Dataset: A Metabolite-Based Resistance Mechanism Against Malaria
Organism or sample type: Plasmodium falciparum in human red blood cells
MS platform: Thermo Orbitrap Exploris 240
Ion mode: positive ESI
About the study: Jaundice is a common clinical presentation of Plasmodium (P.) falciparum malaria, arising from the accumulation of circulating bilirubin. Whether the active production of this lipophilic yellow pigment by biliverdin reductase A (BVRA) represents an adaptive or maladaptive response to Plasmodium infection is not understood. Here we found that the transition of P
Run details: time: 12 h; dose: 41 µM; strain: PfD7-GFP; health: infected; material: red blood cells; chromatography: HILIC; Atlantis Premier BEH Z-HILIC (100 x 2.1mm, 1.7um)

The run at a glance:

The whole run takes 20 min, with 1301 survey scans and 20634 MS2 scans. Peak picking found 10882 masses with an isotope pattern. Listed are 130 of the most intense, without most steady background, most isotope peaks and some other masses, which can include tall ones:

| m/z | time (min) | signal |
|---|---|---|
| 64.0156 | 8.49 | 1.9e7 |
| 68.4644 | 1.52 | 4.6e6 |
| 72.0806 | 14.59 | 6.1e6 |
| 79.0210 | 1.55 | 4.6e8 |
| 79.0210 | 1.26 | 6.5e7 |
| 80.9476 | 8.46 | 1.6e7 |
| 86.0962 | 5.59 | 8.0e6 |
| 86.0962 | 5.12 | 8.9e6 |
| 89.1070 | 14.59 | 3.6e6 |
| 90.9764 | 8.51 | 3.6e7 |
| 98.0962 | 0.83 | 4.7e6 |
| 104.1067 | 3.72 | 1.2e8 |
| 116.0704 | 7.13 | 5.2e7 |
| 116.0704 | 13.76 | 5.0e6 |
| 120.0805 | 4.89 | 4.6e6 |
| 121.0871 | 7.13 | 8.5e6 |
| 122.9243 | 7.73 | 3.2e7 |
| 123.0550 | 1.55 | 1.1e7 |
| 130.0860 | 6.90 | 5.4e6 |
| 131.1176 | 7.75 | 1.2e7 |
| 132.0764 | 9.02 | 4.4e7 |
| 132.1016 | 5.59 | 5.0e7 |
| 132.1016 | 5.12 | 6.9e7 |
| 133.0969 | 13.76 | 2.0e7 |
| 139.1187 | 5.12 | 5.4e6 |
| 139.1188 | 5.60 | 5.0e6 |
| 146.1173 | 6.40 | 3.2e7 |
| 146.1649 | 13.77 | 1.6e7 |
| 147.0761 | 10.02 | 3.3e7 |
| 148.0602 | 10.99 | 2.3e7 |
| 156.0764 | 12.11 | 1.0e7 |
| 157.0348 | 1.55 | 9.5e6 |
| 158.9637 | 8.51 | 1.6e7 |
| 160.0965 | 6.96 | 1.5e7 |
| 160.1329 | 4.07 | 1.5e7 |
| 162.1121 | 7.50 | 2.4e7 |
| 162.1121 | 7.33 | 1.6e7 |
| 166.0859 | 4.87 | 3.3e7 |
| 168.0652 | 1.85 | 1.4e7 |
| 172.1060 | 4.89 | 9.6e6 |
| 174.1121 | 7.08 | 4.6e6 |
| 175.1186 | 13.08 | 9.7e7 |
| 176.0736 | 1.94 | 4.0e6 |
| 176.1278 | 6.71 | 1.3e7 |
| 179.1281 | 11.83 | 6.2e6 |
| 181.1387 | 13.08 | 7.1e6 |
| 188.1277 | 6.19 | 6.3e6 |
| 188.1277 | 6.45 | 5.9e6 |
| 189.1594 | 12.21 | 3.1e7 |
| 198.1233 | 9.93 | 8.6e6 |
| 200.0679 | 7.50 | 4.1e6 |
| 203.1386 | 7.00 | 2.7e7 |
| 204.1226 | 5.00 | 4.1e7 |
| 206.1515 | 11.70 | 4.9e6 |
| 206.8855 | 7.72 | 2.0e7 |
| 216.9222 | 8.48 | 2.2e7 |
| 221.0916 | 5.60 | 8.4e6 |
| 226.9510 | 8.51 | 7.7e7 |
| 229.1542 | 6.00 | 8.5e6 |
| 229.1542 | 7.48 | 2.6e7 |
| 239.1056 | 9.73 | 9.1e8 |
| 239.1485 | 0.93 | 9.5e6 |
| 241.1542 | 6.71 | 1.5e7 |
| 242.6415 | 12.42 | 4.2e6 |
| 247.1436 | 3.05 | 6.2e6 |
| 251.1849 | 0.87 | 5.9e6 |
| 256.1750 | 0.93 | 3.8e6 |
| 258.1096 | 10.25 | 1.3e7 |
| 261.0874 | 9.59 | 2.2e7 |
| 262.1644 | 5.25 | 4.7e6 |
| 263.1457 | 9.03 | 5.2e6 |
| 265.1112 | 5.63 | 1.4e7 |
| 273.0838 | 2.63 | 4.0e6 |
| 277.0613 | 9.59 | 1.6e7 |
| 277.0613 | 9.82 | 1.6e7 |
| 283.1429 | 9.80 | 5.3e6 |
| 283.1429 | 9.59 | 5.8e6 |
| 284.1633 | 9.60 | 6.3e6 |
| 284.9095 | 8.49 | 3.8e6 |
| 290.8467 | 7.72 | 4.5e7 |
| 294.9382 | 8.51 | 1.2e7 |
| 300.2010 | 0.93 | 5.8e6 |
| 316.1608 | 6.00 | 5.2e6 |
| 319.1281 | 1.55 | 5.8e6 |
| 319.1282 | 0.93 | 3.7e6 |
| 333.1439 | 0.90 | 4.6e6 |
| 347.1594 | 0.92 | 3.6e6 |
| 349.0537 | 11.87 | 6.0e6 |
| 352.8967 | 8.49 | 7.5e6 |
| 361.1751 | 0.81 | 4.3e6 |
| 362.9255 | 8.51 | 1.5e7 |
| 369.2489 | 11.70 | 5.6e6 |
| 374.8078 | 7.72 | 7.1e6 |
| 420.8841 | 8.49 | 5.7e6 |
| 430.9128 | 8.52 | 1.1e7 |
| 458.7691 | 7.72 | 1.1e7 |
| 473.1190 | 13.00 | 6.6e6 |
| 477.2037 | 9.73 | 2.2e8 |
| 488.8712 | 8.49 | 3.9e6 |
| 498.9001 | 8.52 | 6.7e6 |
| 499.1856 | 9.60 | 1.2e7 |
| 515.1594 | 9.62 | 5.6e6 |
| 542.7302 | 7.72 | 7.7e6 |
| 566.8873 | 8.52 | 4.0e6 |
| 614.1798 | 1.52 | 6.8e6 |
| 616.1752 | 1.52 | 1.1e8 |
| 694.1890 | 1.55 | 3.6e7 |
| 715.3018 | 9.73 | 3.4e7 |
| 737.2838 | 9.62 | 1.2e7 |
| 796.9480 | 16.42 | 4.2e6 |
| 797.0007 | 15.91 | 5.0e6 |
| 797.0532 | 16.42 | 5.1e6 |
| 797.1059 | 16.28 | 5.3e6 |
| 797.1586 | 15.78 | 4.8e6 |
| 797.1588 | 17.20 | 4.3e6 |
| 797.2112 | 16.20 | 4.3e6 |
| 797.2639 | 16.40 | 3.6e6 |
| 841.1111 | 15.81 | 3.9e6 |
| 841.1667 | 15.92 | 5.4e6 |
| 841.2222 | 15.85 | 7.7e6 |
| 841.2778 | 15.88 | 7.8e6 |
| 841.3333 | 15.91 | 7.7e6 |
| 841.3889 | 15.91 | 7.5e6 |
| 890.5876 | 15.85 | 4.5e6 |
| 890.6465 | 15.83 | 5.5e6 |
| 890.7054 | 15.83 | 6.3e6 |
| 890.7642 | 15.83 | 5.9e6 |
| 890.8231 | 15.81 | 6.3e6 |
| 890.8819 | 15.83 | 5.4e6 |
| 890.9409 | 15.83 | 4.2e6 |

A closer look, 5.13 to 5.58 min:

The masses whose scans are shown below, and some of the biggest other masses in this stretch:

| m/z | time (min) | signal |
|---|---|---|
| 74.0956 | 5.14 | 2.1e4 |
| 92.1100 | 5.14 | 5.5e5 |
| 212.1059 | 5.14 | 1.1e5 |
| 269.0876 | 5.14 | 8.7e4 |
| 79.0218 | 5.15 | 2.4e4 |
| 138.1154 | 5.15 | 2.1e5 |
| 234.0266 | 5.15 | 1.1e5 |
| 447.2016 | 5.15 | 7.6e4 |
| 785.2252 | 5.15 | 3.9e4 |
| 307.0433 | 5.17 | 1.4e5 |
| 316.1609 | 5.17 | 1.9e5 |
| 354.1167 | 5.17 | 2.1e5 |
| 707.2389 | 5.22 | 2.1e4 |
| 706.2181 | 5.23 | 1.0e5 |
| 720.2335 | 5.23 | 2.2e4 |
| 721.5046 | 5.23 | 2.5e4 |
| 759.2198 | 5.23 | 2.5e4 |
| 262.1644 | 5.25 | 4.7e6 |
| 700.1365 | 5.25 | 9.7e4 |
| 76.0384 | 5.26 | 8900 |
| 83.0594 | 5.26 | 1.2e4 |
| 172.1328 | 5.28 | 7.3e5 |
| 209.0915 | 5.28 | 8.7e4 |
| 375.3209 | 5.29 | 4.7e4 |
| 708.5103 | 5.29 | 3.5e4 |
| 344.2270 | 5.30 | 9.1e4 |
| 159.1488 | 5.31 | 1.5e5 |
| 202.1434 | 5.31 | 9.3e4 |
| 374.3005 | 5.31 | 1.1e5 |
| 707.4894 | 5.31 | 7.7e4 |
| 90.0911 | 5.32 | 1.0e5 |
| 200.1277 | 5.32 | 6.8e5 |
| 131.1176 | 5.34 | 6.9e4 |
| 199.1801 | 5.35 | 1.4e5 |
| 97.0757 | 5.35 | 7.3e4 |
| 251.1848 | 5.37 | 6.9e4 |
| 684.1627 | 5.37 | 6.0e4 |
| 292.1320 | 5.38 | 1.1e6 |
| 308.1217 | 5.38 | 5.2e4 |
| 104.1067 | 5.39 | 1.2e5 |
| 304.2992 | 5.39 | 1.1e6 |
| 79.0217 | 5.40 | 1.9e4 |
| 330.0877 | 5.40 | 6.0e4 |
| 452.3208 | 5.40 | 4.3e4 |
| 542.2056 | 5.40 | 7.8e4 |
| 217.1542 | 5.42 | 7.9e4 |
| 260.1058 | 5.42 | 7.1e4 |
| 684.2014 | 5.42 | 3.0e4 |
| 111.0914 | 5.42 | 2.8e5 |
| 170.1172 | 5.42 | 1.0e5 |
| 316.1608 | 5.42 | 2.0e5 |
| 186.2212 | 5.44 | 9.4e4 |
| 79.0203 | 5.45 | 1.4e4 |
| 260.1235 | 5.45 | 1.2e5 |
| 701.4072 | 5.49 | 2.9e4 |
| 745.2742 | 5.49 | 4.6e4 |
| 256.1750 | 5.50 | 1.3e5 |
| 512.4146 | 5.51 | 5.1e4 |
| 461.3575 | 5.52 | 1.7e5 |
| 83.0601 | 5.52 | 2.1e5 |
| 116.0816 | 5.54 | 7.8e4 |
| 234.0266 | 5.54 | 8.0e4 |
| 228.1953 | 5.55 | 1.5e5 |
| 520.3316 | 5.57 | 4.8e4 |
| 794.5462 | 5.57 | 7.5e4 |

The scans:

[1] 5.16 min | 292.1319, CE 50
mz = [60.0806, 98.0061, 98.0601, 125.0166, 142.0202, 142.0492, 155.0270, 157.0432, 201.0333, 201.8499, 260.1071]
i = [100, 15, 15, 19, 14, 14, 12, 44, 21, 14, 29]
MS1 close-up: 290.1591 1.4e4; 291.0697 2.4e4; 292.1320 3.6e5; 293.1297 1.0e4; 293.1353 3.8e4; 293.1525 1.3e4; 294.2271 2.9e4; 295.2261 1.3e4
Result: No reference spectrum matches. Ranked ion formulas (unconfirmed): C11H22N3O4S+ 0.33. Mass differences fit CH4O to 260.1071. Small ions: 98.0601 C5H8NO+, 60.0806 C3H10N+.

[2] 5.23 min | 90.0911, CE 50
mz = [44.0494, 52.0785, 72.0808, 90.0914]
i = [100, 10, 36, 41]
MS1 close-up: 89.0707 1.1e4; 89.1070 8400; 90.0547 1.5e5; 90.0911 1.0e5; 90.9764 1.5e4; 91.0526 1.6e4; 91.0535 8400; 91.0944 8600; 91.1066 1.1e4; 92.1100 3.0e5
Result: Ion C4H12NO+, likely [M+H]+ of C4H11NO; structure open. Estimated probability 0.83. The spectrum may be mixed.
Fragment ions: m/z 44.0494 C2H6N+ (loss of C2H6O); m/z 72.0808 C4H10N+ (loss of H2O); m/z 90.0914 C4H12NO+ precursor
Ranked candidates for C4H11NO [M+H]+: Dimethylethanolamine, CN(C)CCO 0.41; 2-(ethylamino)ethanol, CCNCCO 0.09; propan-2-yloxymethanamine, CC(C)OCN 0.04; something else 0.46

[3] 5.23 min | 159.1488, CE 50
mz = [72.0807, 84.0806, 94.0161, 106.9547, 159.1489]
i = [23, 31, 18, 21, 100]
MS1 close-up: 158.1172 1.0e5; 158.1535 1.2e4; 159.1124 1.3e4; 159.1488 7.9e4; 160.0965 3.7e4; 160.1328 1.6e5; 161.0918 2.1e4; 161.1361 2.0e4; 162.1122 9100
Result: Ion C8H19N2O+, likely [M+H]+ of C8H18N2O; structure open. Estimated probability 0.80.
Fragment ions: m/z 72.0807 C4H10N+ (loss of C4H9NO); m/z 84.0806 C5H10N+ (loss of C3H9NO); m/z 159.1489 C8H19N2O+ precursor
Ranked candidates for C8H18N2O [M+H]+: 4-(4-aminobutylamino)butan-2-one, CC(=O)CCNCCCCN 0.27; (2,4,6-trimethylmorpholin-3-yl)methanamine, CC1CN(C)C(CN)C(C)O1 0.04; something else 0.69

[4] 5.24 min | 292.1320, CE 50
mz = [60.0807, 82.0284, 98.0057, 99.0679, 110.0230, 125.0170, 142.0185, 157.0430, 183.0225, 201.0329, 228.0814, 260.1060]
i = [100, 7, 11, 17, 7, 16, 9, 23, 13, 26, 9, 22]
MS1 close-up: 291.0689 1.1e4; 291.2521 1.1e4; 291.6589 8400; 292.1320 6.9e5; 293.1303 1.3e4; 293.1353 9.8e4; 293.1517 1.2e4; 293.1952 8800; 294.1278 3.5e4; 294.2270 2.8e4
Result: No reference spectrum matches. Ranked ion formulas (unconfirmed): C11H22N3O4S+ 0.79; C19H18NO2+ 0.16. The first would be C11H21N3O4S as [M+H]+. Assuming C11H22N3O4S+: assigned product ions: 260.1060 C10H18N3O3S+, 157.0430 C6H9N2OS+, 125.0170 C5H5N2S+, 110.0230 C5H4NO2+, 98.0057 C4H4NS+, 82.0284 C4H4NO+, 60.0807 C3H10N+. Mass differences fit CH4O to 260.1060.

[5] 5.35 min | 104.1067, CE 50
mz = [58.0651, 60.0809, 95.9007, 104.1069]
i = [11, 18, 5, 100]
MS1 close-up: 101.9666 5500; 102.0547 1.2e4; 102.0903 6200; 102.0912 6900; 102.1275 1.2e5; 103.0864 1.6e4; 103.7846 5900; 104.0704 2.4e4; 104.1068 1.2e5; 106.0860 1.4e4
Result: Ion formula C5H14NO+; adduct and structure open. Estimated probability 1.00.
Fragment ions: m/z 58.0651 C3H8N+ (loss of C2H6O); m/z 60.0809 C3H10N+ (loss of C2H4O); m/z 104.1069 C5H14NO+ precursor

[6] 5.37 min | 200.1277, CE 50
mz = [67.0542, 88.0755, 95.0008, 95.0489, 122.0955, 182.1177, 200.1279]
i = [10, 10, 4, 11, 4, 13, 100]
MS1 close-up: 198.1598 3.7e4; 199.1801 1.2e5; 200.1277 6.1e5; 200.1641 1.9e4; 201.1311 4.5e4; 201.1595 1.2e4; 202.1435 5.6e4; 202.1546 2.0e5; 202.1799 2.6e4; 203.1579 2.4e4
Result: Ion C10H18NO3+, likely [M+H]+ of C10H17NO3; structure open. Estimated probability 0.93.
Fragment ions: m/z 67.0542 C5H7+; m/z 88.0755 C4H10NO+; m/z 95.0489 C6H7O+; m/z 122.0955 C8H12N+ (loss of C2H6O3); m/z 182.1177 C10H16NO2+ (loss of H2O); m/z 200.1279 C10H18NO3+ precursor

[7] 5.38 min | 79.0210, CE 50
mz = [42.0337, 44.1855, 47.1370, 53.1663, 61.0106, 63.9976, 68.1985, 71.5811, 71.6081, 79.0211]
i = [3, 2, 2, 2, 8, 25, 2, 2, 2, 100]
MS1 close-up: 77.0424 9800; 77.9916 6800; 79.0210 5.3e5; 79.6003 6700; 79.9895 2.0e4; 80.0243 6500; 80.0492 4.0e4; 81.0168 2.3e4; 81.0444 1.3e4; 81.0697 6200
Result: Likely Dimethyl sulfoxide, C[S+](C)[O-] (C2H6OS, [M+H]+). Estimated probability 0.89.
Fragment ions: m/z 61.0106 C2H5S+ (loss of H2O); m/z 79.0211 C2H7OS+ precursor
Ranked candidates for C2H6OS [M+H]+: Dimethyl sulfoxide, C[S+](C)[O-] 0.89; something else 0.11

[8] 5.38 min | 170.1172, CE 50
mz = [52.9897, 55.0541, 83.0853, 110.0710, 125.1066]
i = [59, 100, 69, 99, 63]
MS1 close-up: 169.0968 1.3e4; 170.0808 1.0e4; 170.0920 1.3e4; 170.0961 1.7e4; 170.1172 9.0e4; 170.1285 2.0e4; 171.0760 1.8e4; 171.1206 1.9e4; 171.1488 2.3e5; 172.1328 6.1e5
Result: Ion formula C9H16NO2+; adduct and structure open.

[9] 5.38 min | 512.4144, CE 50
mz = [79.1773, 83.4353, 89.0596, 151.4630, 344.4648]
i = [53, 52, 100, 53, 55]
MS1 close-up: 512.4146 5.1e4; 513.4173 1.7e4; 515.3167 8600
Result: Tentative composition C26H58NO8+. This scan alone may not settle the call. Much of the strong signal is not assigned to this ion.

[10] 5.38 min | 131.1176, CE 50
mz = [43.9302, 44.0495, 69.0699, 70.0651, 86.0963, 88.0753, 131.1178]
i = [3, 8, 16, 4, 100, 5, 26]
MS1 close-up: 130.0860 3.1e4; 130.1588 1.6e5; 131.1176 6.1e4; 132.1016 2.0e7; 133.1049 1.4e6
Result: Ion C6H15N2O+, likely [M+H]+ of C6H14N2O; structure open. Estimated probability 0.99.
Fragment ions: m/z 44.0495 C2H6N+ (loss of C4H9NO); m/z 69.0699 C5H9+ (loss of CH6N2O); m/z 86.0963 C5H12N+ (loss of CH3NO); m/z 88.0753 C4H10NO+ (loss of C2H5N); m/z 131.1178 C6H15N2O+ precursor
Ranked candidates for C6H14N2O [M+H]+: isoleucinamide, CCC(C)C(N)C(N)=O 0.22; CC(C)CC(N)C(N)=O 0.11; something else 0.67

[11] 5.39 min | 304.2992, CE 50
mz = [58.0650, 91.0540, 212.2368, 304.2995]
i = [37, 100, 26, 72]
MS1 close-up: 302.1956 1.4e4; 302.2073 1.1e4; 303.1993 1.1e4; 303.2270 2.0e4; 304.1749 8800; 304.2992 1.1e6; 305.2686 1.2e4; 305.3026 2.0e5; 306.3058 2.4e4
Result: Ion formula C21H38N+; adduct and structure open. Estimated probability 1.00.
Fragment ions: m/z 58.0650 C3H8N+; m/z 91.0540 C7H7+; m/z 212.2368 C14H30N+ (loss of C7H8); m/z 304.2995 C21H38N+ precursor

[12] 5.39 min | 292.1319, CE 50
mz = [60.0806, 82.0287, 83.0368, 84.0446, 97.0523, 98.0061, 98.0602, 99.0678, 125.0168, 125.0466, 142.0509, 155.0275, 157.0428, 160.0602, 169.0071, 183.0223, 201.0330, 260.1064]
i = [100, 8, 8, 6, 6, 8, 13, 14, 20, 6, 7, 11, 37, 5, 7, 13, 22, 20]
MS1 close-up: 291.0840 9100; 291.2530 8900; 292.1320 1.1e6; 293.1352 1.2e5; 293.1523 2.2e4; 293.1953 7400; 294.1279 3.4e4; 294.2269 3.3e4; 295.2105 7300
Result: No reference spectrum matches. Ranked ion formulas (unconfirmed): C11H22N3O4S+ 0.73. The first would be C11H21N3O4S as [M+H]+. Assuming C11H22N3O4S+: assigned ions: 260.1064 C10H18N3O3S+, 160.0602 C6H10NO4+, 157.0428 C6H9N2OS+, 155.0275 C6H7N2OS+, 125.0168 C5H5N2S+, 98.0602 C5H8NO+, 98.0061 C4H4NS+, 84.0446 C4H6NO+, 82.0287 C4H4NO+, 60.0806 C3H10N+. Mass differences fit CH4O to 260.1064.

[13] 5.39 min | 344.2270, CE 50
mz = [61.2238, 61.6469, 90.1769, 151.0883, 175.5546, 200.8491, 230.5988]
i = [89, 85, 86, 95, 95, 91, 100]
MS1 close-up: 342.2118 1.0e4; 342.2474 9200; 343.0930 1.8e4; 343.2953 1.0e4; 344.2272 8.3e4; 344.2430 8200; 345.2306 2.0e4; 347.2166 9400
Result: Tentative composition C14H34NO8+. This scan alone may not settle the call. Much of the strong signal is not assigned to this ion.

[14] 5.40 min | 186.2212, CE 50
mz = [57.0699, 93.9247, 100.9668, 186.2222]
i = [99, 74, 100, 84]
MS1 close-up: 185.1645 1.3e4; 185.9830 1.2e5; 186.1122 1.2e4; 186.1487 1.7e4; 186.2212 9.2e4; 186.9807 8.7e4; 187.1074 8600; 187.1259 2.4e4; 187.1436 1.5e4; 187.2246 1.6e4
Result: Tentative composition C12H28N+. The spectrum may be mixed.

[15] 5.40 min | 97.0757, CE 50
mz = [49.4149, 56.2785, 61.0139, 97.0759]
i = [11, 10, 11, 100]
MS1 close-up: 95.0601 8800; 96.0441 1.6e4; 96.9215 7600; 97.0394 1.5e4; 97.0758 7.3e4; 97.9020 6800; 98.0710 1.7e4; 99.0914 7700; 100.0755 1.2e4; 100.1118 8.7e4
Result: Ion formula C5H9N2+; adduct and structure open. This scan alone may not settle the call.

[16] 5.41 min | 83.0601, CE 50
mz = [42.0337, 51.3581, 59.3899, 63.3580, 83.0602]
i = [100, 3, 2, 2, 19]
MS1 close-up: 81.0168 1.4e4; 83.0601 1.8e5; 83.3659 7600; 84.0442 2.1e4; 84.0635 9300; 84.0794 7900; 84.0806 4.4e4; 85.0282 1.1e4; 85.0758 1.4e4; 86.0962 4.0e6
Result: Ion formula C4H7N2+; adduct and structure open. This scan alone may not settle the call. Estimated probability 0.97.
Fragment ions: m/z 42.0337 C2H4N+ (loss of C2H3N); m/z 83.0602 C4H7N2+ precursor

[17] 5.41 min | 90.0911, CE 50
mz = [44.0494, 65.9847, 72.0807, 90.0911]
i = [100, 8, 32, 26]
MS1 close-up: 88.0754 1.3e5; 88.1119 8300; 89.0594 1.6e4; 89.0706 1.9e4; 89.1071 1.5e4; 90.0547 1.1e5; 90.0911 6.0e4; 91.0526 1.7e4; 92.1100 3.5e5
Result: Ion C4H12NO+, likely [M+H]+ of C4H11NO; structure open. Estimated probability 0.99. Likely class: Organonitrogen compounds.
Fragment ions: m/z 44.0494 C2H6N+ (loss of C2H6O); m/z 72.0807 C4H10N+ (loss of H2O); m/z 90.0911 C4H12NO+ precursor
Ranked candidates for C4H11NO [M+H]+: 2-(ethylamino)ethanol, CCNCCO 0.27; Dimethylethanolamine, CN(C)CCO 0.25; 3-(methylamino)propan-1-ol, CNCCCO 0.05; something else 0.43

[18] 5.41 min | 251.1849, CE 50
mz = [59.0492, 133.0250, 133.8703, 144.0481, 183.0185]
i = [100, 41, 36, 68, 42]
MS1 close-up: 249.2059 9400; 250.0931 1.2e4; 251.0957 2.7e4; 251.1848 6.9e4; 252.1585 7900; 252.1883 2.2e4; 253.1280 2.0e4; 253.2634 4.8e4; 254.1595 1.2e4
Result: Tentative composition C12H27O5+. This scan alone may not settle the call. Much of the strong signal is not assigned to this ion.

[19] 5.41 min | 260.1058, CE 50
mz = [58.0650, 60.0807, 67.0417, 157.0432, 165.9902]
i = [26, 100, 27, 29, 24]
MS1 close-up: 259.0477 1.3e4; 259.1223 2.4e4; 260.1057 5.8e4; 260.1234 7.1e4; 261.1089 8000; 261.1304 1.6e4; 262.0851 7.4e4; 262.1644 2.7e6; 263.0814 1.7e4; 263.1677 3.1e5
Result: Tentative composition C10H18N3O3S+. Estimated probability 0.89. The spectrum may be mixed.
Fragment ions: m/z 58.0650 C3H8N+; m/z 60.0807 C3H10N+; m/z 157.0432 C6H9N2OS+
Ranked candidates for C10H17N3O3S [M+H]+: CS(=O)c1ncc(CC(C(=O)[O-])[N+](C)(C)C)[nH]1 (in silico) 0.10; something else 0.90

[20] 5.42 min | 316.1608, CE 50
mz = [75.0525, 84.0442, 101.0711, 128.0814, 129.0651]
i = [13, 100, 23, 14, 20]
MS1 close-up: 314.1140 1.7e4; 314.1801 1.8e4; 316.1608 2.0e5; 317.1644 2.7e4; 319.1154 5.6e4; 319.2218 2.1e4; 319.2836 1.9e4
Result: Ion C12H22N5O5+, likely [M+H]+ of C12H21N5O5; structure open. Estimated probability 0.91.
Fragment ions: m/z 84.0442 C4H6NO+; m/z 101.0711 C4H9N2O+; m/z 128.0814 C5H10N3O+; m/z 129.0651 C5H9N2O2+
Ranked candidates for C12H21N5O5 [M+H]+: N2-Acetyl-glutaminyl-glutamamide, CC(=O)NC(CCC(N)=O)C(=O)NC(CCC(N)=O)C(N)=O 0.29; NC(=O)CCC(N)C(=O)NC(CCC(N)=O)C(=O)NCC=O (in silico) 0.03; something else 0.68

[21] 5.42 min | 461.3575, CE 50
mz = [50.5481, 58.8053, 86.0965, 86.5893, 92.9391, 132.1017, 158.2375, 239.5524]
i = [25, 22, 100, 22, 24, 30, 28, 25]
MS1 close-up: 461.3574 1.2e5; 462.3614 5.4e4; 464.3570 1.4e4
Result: Tentative composition C24H49N2O6+. Much of the strong signal is not assigned to this ion.

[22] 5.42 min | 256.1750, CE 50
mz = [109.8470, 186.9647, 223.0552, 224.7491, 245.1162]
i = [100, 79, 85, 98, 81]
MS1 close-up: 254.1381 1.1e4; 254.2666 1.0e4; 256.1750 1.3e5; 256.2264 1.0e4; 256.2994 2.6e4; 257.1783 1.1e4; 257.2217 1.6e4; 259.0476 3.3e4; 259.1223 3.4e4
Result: Ion formula C10H26NO6+; adduct and structure open. This ion alone may not settle the call. Much of the strong signal is not assigned to this ion.

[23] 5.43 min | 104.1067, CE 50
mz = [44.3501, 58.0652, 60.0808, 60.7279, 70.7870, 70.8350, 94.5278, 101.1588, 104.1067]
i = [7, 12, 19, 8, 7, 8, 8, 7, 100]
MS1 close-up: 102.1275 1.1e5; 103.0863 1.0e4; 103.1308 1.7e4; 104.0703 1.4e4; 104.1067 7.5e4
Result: C5H14NO, seen as [M]+; assigned to Choline, C[N+](C)(C)CCO.

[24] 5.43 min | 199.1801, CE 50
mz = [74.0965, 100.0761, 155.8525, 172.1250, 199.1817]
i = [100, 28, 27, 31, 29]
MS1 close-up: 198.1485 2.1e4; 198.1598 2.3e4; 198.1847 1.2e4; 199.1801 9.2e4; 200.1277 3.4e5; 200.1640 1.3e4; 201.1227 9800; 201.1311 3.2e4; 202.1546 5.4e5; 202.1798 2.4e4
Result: Ion C11H23N2O+, likely [M+H]+ of C11H22N2O; structure open. Estimated probability 0.91.
Fragment ions: m/z 74.0965 C4H12N+; m/z 100.0761 C5H10NO+ (loss of C6H13N); m/z 199.1817 C11H23N2O+ precursor
Ranked candidates for C11H22N2O [M+H]+: 3-cyclohexyl-1,1-diethylurea, CCN(CC)C(=O)NC1CCCCC1 0.37; something else 0.63

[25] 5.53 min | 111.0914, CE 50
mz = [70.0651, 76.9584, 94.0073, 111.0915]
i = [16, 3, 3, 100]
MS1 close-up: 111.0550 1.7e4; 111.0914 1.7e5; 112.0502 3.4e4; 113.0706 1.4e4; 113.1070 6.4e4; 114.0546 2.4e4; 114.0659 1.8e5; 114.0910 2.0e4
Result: Ion formula C6H11N2+; adduct and structure open. Estimated probability 0.99.
Fragment ions: m/z 70.0651 C4H8N+ (loss of C2H3N); m/z 111.0915 C6H11N2+ precursor

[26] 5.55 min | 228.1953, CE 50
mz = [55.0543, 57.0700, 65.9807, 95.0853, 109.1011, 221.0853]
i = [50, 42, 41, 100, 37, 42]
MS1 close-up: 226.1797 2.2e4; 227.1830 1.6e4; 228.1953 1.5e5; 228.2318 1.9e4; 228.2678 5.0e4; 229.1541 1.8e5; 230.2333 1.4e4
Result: Ion formula C13H26NO2+; adduct and structure open. Estimated probability 1.00.
Fragment ions: m/z 55.0543 C4H7+; m/z 57.0700 C4H9+; m/z 95.0853 C7H11+; m/z 109.1011 C8H13+

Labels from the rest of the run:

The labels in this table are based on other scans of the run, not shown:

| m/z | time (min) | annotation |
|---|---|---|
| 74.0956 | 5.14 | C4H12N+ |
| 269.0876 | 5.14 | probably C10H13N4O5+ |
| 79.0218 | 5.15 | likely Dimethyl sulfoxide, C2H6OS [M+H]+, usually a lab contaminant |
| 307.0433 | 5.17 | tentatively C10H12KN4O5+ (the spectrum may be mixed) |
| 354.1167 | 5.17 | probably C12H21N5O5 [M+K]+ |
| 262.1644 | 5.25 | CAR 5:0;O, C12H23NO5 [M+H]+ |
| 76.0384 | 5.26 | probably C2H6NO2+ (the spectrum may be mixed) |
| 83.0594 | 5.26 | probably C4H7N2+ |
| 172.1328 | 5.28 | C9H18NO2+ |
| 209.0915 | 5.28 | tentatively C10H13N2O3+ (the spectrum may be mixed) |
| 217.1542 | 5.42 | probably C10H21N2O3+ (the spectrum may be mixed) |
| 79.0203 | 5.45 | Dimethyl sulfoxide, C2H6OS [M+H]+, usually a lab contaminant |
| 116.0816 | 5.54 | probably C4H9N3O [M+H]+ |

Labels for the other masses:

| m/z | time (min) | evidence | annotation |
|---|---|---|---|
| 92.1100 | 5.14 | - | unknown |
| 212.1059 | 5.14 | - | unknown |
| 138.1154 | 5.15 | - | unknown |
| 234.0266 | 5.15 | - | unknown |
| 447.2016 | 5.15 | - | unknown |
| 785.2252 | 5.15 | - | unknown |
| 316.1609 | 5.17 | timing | probably [M+H]+ of the molecule that gives 354.1167 (C12H21N5O5) |
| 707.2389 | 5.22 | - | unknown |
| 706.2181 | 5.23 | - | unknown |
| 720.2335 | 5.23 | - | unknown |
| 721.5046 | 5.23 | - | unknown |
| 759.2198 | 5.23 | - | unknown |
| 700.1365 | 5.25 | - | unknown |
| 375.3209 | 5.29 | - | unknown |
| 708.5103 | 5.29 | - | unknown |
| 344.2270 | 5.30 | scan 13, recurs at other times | tentatively C14H34NO8+ (the spectrum may be mixed) (perhaps background, or a peak's tail) |
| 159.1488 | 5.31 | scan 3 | probably C8H18N2O [M+H]+ |
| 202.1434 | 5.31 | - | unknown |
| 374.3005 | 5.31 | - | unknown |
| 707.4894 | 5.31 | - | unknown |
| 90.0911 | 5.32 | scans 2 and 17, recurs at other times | probably C4H11NO [M+H]+ (the spectrum may be mixed) (perhaps background, or a peak's tail) |
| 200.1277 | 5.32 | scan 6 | probably C10H17NO3 [M+H]+ |
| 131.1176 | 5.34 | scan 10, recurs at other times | probably C6H14N2O [M+H]+ (perhaps background, or a peak's tail) |
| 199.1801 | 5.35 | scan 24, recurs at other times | probably C11H22N2O [M+H]+ (perhaps background, or a peak's tail) |
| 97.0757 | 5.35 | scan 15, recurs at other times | probably C5H9N2+ (perhaps background, or a peak's tail) |
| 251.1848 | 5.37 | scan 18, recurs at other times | tentatively C12H27O5+ (the spectrum may be mixed) (perhaps background, or a peak's tail) |
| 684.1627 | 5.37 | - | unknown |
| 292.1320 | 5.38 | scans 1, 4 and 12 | unknown |
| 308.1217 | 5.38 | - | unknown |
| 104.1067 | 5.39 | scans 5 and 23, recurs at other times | likely Choline, C5H14NO [M]+ (perhaps background, or a peak's tail) |
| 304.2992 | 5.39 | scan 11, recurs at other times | C21H38N+ (perhaps background, or a peak's tail) |
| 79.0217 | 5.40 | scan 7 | likely Dimethyl sulfoxide, C2H6OS [M+H]+, usually a lab contaminant |
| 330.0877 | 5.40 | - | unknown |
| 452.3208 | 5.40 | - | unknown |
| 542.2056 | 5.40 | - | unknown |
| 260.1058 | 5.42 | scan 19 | tentatively C10H18N3O3S+ (the spectrum may be mixed) |
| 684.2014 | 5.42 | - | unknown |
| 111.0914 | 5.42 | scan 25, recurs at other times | C6H11N2+ (perhaps background, or a peak's tail) |
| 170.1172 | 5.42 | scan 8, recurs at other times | probably C9H16NO2+ (perhaps background, or a peak's tail) |
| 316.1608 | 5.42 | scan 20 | probably C12H21N5O5 [M+H]+ |
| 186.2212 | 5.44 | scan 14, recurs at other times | tentatively C12H28N+ (the spectrum may be mixed) (perhaps background, or a peak's tail) |
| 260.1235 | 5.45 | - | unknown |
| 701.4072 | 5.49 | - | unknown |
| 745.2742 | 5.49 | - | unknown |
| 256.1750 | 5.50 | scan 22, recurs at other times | probably C10H26NO6+ (the spectrum may be mixed) (perhaps background, or a peak's tail) |
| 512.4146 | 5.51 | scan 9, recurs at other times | tentatively C26H58NO8+ (the spectrum may be mixed) (perhaps background, or a peak's tail) |
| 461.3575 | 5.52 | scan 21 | tentatively C24H49N2O6+ (the spectrum may be mixed) |
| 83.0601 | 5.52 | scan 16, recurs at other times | probably C4H7N2+ (perhaps background, or a peak's tail) |
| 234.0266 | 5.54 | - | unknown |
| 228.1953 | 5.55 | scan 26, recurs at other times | C13H26NO2+ (perhaps background, or a peak's tail) |
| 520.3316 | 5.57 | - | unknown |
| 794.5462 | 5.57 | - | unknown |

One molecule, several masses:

- At 5.17 min, 2 masses probably come from one molecule, C12H21N5O5: 354.1167 [M+K]+ and 316.1609 [M+H]+.